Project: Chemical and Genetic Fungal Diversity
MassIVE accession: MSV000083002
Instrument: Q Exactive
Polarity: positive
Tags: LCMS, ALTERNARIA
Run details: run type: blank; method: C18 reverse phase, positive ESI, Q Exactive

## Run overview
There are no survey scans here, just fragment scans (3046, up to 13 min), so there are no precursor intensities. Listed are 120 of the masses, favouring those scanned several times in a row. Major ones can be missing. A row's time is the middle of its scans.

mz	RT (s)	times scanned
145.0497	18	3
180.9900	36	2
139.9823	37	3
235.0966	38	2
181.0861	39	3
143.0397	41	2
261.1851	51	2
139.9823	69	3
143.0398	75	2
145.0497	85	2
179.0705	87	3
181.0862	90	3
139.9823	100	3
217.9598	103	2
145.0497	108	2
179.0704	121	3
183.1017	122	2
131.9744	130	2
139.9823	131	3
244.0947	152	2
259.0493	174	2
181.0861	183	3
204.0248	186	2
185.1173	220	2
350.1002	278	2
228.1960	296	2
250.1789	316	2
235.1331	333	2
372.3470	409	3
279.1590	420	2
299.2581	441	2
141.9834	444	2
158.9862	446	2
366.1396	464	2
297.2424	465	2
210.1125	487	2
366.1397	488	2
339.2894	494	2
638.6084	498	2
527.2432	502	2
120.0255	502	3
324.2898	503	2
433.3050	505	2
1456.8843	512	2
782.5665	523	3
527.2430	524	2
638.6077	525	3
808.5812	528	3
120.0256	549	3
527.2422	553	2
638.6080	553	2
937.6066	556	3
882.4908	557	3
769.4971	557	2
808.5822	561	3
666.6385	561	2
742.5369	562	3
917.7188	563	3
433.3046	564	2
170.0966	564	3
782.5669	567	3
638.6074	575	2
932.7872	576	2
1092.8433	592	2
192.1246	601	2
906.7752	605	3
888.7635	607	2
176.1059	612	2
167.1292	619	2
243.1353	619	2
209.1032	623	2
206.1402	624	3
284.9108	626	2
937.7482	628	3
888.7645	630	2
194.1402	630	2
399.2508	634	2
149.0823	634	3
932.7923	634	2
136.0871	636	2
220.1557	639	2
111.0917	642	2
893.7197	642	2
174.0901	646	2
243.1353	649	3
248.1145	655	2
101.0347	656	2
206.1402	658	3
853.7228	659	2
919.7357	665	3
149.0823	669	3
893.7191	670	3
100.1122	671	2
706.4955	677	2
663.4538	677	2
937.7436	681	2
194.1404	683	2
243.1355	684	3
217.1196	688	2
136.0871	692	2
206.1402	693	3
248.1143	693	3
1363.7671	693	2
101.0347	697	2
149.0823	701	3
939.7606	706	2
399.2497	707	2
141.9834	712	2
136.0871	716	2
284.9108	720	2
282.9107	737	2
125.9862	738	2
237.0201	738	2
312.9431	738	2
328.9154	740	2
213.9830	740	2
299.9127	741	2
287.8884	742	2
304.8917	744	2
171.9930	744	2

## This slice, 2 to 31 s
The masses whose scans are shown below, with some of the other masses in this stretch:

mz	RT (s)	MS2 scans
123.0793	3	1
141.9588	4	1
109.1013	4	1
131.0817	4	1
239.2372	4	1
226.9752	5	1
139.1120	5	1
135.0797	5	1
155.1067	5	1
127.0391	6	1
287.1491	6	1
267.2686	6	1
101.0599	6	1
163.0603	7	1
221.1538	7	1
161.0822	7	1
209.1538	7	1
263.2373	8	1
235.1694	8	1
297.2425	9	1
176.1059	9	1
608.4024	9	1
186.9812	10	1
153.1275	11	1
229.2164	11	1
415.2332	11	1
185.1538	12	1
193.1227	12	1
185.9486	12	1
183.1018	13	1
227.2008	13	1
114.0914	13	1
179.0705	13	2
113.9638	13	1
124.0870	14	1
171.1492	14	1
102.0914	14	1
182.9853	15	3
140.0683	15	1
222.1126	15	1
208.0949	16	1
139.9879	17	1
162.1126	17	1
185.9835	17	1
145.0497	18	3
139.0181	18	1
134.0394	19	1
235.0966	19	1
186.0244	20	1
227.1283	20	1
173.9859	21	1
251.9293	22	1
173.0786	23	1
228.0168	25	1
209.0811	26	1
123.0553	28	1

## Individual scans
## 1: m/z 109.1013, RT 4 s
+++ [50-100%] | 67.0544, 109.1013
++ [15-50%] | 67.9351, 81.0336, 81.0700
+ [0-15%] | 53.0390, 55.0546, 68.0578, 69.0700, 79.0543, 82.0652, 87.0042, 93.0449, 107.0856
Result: The ion is C8H13+. (p = 1.00).
Annotated peaks: 109.1013 C8H13+ (precursor) | 81.0700 C6H9+ loss of C2H4 | 79.0543 C6H7+ loss of C2H6 | 67.0544 C5H7+ loss of C3H6 | 55.0546 C4H7+ loss of C4H6 | 53.0390 C4H5+ loss of C4H8

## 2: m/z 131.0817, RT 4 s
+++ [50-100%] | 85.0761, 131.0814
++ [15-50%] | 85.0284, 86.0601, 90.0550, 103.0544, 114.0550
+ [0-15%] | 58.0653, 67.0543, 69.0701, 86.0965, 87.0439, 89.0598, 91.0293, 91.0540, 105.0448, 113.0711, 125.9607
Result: The ion is C5H11N2O2+. (p = 1.00).
Annotated peaks: 131.0814 C5H11N2O2+ (precursor) | 114.0550 C5H8NO2+ loss of NH3 | 113.0711 C5H9N2O+ loss of H2O | 90.0550 C3H8NO2+ loss of C2H3N | 89.0598 C4H9O2+ loss of CH2N2 | 87.0439 C4H7O2+ loss of CH4N2 | 86.0601 C4H8NO+ loss of CH3NO | 85.0761 C4H9N2+ loss of CH2O2 | 85.0284 C4H5O2+ loss of CH6N2 | 58.0653 C3H8N+ loss of C2H3NO2

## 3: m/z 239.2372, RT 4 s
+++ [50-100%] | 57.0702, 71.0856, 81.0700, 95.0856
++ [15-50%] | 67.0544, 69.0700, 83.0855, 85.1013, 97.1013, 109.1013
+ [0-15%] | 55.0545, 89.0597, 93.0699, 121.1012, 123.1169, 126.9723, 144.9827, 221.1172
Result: The ion is C16H31O+. (p = 1.00). Likely class: Fatty Acyls.
Annotated peaks: 123.1169 C9H15+ | 121.1012 C9H13+ | 109.1013 C8H13+ | 97.1013 C7H13+ | 95.0856 C7H11+ | 93.0699 C7H9+ | 85.1013 C6H13+ | 83.0855 C6H11+ | 81.0700 C6H9+ | 71.0856 C5H11+ | 69.0700 C5H9+ | 67.0544 C5H7+ | 57.0702 C4H9+ | 55.0545 C4H7+

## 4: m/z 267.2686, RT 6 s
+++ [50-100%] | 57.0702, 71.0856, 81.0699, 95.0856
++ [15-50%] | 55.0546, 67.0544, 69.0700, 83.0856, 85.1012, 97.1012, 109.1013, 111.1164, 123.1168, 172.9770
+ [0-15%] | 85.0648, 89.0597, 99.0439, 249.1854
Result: The ion is C18H35O+. (p = 1.00). Likely class: Fatty Acyls.
Annotated peaks: 123.1168 C9H15+ | 111.1164 C8H15+ | 109.1013 C8H13+ | 97.1012 C7H13+ | 95.0856 C7H11+ | 85.1012 C6H13+ | 85.0648 C5H9O+ | 83.0856 C6H11+ | 81.0699 C6H9+ | 71.0856 C5H11+ | 69.0700 C5H9+ | 67.0544 C5H7+ | 57.0702 C4H9+ | 55.0546 C4H7+

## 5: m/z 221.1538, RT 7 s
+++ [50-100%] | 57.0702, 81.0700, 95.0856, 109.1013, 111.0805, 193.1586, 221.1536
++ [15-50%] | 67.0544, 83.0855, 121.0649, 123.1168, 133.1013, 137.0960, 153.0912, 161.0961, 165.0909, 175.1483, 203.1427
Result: The ion is C14H21O2+. (p = 1.00).
Annotated peaks: 221.1536 C14H21O2+ (precursor) | 203.1427 C14H19O+ loss of H2O | 193.1586 C13H21O+ loss of CO | 175.1483 C13H19+ loss of CH2O2 | 165.0909 C10H13O2+ loss of C4H8 | 161.0961 C11H13O+ loss of C3H8O | 153.0912 C9H13O2+ loss of C5H8 | 137.0960 C9H13O+ loss of C5H8O | 133.1013 C10H13+ loss of C4H8O2 | 123.1168 C9H15+ loss of C5H6O2 | 121.0649 C8H9O+ | 111.0805 C7H11O+ | 109.1013 C8H13+ | 95.0856 C7H11+ | 83.0855 C6H11+ | 81.0700 C6H9+ | 67.0544 C5H7+ | 57.0702 C4H9+

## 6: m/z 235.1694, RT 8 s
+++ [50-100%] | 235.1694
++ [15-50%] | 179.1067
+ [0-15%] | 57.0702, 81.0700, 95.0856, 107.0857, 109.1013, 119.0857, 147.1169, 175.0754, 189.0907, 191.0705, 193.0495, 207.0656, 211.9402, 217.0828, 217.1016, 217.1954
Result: The ion is C15H23O2+. (p = 0.99).
Annotated peaks: 235.1694 C15H23O2+ (precursor) | 179.1067 C11H15O2+ loss of C4H8 | 147.1169 C11H15+ loss of C4H8O2 | 119.0857 C9H11+ | 109.1013 C8H13+ | 107.0857 C8H11+ | 95.0856 C7H11+ | 81.0700 C6H9+ | 57.0702 C4H9+

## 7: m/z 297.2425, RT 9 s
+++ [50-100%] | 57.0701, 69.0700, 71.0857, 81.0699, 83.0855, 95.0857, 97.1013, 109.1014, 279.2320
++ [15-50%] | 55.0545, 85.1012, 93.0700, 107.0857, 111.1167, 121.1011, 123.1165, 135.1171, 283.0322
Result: The ion is C18H33O3+. (p = 1.00).
Annotated peaks: 279.2320 C18H31O2+ loss of H2O | 135.1171 C10H15+ | 123.1165 C9H15+ | 121.1011 C9H13+ | 111.1167 C8H15+ | 109.1014 C8H13+ | 107.0857 C8H11+ | 97.1013 C7H13+ | 95.0857 C7H11+ | 93.0700 C7H9+ | 85.1012 C6H13+ | 83.0855 C6H11+ | 81.0699 C6H9+ | 71.0857 C5H11+ | 69.0700 C5H9+ | 57.0701 C4H9+ | 55.0545 C4H7+

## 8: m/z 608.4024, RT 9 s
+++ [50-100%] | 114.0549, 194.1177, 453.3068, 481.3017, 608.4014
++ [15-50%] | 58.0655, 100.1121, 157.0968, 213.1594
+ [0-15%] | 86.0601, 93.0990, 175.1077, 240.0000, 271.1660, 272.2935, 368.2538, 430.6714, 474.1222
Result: Ion C31H54N5O7+, likely [M+H]+ of C31H53N5O7; structure open. (p = 0.97). Likely class: Peptidomimetics.
Annotated peaks: 608.4014 C31H54N5O7+ (precursor) | 481.3017 C24H41N4O6+ | 453.3068 C23H41N4O5+ | 368.2538 C19H34N3O4+ | 271.1660 C13H23N2O4+ | 213.1594 C11H21N2O2+ | 194.1177 C11H16NO2+ | 175.1077 C7H15N2O3+ | 157.0968 C7H13N2O2+ | 114.0549 C5H8NO2+ | 100.1121 C6H14N+ | 86.0601 C4H8NO+ | 58.0655 C3H8N+
Possible structures for C31H53N5O7 [M+H]+ (probability): CCC(C)C1NC(=O)C2CCCN2C(=O)C(C(C)CC)OC(=O)CCNC(=O)C(C)N(C)C(=O)C(C(C)CC)N(C)C1=O 7% | CCC(C)C1N=C(O)C2CCCN2C(=O)C(CC(C)C)OC(=O)CCN=C(O)C(C)N(C)C(=O)C(C(C)CC)N(C)C1=O 6% | not listed 87%

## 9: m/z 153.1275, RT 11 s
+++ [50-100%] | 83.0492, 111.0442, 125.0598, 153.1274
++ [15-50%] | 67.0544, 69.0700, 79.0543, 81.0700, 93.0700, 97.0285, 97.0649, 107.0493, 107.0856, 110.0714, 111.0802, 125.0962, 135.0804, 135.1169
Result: The ion is C10H17O+. (p = 1.00).
Annotated peaks: 153.1274 C10H17O+ (precursor) | 135.1169 C10H15+ loss of H2O | 125.0962 C8H13O+ loss of C2H4 | 111.0802 C7H11O+ loss of C3H6 | 107.0856 C8H11+ loss of C2H6O | 97.0649 C6H9O+ loss of C4H8 | 93.0700 C7H9+ loss of C3H8O | 83.0492 C5H7O+ loss of C5H10 | 81.0700 C6H9+ loss of C4H8O | 79.0543 C6H7+ loss of C4H10O | 69.0700 C5H9+ loss of C5H8O | 67.0544 C5H7+ loss of C5H10O

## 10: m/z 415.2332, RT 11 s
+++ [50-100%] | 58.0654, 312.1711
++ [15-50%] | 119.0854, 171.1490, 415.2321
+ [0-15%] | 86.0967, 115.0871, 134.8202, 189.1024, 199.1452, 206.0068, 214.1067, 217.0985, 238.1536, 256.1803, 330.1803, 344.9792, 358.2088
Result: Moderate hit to Tentoxin, CC(C)CC1NC(=O)C(C)N(C)C(=O)CNC(=O)C(=Cc2ccccc2)N(C)C1=O; C22H30N4O4 as [M+H]+. The formula is firmer than the structure. (Carboxylic acids and derivatives).
Annotated peaks: 415.2321 C22H31N4O4+ (precursor) | 330.1803 C18H24N3O3+ loss of C4H7NO | 312.1711 C18H22N3O2+ | 256.1803 C16H22N3+ | 199.1452 C10H19N2O2+ | 189.1024 C11H13N2O+ | 171.1490 C9H19N2O+ | 115.0871 C5H11N2O+ | 86.0967 C5H12N+ | 58.0654 C3H8N+

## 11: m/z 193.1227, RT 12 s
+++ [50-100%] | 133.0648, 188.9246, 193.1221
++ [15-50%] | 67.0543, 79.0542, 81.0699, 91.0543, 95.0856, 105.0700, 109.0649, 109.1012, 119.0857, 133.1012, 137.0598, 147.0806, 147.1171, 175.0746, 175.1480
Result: The ion is C12H17O2+. (p = 0.99).
Annotated peaks: 193.1221 C12H17O2+ (precursor) | 147.1171 C11H15+ loss of CH2O2 | 147.0806 C10H11O+ loss of C2H6O | 137.0598 C8H9O2+ loss of C4H8 | 133.1012 C10H13+ loss of C2H4O2 | 133.0648 C9H9O+ loss of C3H8O | 119.0857 C9H11+ loss of C3H6O2 | 109.1012 C8H13+ loss of C4H4O2 | 109.0649 C7H9O+ loss of C5H8O | 105.0700 C8H9+ loss of C4H8O2 | 95.0856 C7H11+ loss of C5H6O2 | 91.0543 C7H7+ | 81.0699 C6H9+ | 79.0542 C6H7+ | 67.0543 C5H7+

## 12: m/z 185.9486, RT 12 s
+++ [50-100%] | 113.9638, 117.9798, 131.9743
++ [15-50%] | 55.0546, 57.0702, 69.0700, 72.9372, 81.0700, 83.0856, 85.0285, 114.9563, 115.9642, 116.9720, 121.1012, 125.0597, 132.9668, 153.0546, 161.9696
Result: No confident formula. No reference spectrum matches.

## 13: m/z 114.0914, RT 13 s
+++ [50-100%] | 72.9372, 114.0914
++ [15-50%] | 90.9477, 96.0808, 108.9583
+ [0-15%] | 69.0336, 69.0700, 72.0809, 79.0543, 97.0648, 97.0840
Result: Ion C6H12NO+, likely [M+H]+ of C6H11NO; structure open.

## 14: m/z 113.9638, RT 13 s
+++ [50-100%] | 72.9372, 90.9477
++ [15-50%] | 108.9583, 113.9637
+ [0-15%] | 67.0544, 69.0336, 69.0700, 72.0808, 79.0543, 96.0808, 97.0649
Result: Probably not a sample metabolite as such: iron adduct ion, FeC2H4NO+. (p = 0.97)

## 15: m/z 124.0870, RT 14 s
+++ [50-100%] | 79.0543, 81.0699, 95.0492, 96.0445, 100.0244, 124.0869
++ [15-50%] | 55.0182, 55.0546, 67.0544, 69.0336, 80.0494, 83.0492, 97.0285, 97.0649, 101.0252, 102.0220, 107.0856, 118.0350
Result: Best ion formula, uncertain: C6H10N3+.

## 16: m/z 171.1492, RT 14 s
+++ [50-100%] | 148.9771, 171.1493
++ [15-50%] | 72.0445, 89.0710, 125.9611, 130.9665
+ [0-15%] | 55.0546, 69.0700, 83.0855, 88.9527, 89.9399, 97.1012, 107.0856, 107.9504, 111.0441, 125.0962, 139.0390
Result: Best ion formula, uncertain: C9H19N2O+.

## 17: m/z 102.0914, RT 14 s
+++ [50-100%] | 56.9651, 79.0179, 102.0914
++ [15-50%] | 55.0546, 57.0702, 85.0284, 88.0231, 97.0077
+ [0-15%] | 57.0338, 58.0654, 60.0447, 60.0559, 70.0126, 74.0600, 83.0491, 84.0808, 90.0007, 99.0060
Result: Best ion formula, uncertain: C5H12NO+. Much of the strong signal is not assigned to this ion.

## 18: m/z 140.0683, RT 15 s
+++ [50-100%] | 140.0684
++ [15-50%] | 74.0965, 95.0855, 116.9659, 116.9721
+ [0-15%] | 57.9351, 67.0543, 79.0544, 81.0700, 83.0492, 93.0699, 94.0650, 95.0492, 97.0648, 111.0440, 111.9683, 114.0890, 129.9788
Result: Best ion formula, uncertain: C5H11NNaO2+. Possibly formed in the source. Much of the strong signal is not assigned to this ion.

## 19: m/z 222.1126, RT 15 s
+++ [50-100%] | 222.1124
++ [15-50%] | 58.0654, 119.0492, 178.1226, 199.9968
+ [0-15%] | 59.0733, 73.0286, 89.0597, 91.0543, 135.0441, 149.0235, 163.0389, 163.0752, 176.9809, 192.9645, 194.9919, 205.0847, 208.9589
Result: The ion is C12H16NO3+. (p = 1.00).
Annotated peaks: 222.1124 C12H16NO3+ (precursor) | 178.1226 C11H16NO+ loss of CO2 | 163.0752 C10H11O2+ loss of C2H5NO | 163.0389 C9H7O3+ loss of C3H9N | 149.0235 C8H5O3+ loss of C4H11N | 135.0441 C8H7O2+ loss of C4H9NO | 119.0492 C8H7O+ | 91.0543 C7H7+ | 73.0286 C3H5O2+ | 58.0654 C3H8N+
Possible structures for C12H16NO3 [M]+ (probability): C[N+](C)(C)CC(=O)c1ccc(C(=O)O)cc1 (in silico) 10% | C[N+](C)(C)C(C(=O)O)C(=O)c1ccccc1 (in silico) 10% | not listed 80%

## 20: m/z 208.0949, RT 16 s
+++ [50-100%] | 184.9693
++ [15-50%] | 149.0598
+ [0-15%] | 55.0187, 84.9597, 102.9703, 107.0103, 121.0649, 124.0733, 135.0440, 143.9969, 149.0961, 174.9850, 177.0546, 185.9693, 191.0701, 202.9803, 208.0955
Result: Best ion formula, uncertain: C9H15NNaO3+. Another ion of the same compound would help confirm this. Much of the strong signal is not assigned to this ion.

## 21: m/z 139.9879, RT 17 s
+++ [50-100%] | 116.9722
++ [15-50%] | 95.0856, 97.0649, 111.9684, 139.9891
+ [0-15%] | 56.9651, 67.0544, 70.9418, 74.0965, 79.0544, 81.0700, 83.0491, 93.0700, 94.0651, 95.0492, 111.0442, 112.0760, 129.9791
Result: Likely inorganic or metal-containing ion. A better scan would help confirm this. (p = 0.78)

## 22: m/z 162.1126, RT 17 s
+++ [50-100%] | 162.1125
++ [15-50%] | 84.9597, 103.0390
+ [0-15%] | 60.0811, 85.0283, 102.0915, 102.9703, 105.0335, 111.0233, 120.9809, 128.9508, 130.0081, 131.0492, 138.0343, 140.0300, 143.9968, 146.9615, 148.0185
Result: Best ion formula, uncertain: C7H16NO3+.

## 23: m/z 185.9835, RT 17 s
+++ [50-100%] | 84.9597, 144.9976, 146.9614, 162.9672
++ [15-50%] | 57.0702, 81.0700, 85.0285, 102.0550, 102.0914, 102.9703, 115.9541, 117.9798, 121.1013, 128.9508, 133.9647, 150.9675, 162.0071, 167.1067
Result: Likely inorganic or metal-containing ion. A better scan would help confirm this. (p = 0.78)

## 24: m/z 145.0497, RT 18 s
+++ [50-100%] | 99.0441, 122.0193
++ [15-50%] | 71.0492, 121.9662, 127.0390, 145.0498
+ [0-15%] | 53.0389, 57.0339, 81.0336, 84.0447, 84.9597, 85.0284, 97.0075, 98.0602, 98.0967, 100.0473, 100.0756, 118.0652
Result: The ion is C6H9O4+. A better scan would help confirm this. (p = 0.98).
Annotated peaks: 145.0498 C6H9O4+ (precursor) | 127.0390 C6H7O3+ loss of H2O | 99.0441 C5H7O2+ loss of CH2O2 | 85.0284 C4H5O2+ loss of C2H4O2 | 81.0336 C5H5O+ loss of CH2O2 + H2O | 71.0492 C4H7O+ loss of C2H2O3

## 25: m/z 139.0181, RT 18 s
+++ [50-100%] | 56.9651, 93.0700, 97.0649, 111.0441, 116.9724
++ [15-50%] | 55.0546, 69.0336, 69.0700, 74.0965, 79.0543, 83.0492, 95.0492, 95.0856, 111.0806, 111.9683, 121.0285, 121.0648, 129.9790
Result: No confident formula. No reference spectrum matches.

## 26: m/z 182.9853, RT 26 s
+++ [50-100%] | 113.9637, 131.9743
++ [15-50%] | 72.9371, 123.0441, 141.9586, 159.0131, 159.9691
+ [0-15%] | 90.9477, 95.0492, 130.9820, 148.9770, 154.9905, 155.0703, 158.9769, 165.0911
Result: Likely inorganic or metal-containing ion. (p = 0.80)

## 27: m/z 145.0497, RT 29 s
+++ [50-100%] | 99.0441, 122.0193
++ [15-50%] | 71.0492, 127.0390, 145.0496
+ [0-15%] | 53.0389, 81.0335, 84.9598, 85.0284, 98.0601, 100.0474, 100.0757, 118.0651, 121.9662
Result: The ion is C6H9O4+. (p = 1.00).
Annotated peaks: 145.0496 C6H9O4+ (precursor) | 127.0390 C6H7O3+ loss of H2O | 99.0441 C5H7O2+ loss of CH2O2 | 85.0284 C4H5O2+ loss of C2H4O2 | 81.0335 C5H5O+ loss of CH2O2 + H2O | 71.0492 C4H7O+ loss of C2H2O3

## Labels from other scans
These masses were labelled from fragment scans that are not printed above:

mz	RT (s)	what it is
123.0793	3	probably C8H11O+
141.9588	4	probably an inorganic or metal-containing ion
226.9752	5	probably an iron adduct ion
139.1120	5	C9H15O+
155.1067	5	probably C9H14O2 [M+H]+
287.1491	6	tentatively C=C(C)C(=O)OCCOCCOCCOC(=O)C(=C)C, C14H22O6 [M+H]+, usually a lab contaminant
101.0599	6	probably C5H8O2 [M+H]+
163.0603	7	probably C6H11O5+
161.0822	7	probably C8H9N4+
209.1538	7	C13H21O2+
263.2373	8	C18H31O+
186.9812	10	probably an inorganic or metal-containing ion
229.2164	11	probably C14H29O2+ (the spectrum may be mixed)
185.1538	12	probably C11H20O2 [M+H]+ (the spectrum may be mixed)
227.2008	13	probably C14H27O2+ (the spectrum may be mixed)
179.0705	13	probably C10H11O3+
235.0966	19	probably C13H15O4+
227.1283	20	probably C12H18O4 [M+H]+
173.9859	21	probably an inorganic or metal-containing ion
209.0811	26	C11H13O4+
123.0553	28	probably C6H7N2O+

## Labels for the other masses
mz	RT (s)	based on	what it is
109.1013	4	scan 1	C8H13+
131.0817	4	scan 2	C5H11N2O2+
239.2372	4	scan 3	C16H31O+
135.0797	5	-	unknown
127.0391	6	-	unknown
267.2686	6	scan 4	C18H35O+
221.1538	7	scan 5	C14H21O2+
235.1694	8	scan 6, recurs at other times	C15H23O2+ (perhaps background, or a peak's tail)
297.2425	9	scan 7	C18H33O3+
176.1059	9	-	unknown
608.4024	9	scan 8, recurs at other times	probably C31H53N5O7 [M+H]+ (perhaps background, or a peak's tail)
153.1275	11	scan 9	C10H17O+
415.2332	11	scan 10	tentatively Tentoxin or an isomer, C22H30N4O4 [M+H]+
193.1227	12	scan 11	C12H17O2+
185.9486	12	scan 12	unknown
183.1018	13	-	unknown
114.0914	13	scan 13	probably C6H11NO [M+H]+
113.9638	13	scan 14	probably an iron adduct ion
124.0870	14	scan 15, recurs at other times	tentatively C6H10N3+ (perhaps background, or a peak's tail)
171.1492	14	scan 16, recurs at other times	tentatively C9H19N2O+ (perhaps background, or a peak's tail)
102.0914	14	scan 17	tentatively C5H12NO+ (the spectrum may be mixed)
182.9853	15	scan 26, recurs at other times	probably an inorganic or metal-containing ion (perhaps background, or a peak's tail)
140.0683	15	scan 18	tentatively C5H11NNaO2+ (the spectrum may be mixed)
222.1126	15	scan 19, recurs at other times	C12H16NO3+ (perhaps background, or a peak's tail)
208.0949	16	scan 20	tentatively C9H15NNaO3+ (the spectrum may be mixed)
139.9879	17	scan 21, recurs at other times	probably an inorganic or metal-containing ion (perhaps background, or a peak's tail)
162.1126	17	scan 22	tentatively C7H16NO3+
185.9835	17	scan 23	probably an inorganic or metal-containing ion
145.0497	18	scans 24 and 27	probably C6H9O4+
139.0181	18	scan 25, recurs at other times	unknown (perhaps background, or a peak's tail)
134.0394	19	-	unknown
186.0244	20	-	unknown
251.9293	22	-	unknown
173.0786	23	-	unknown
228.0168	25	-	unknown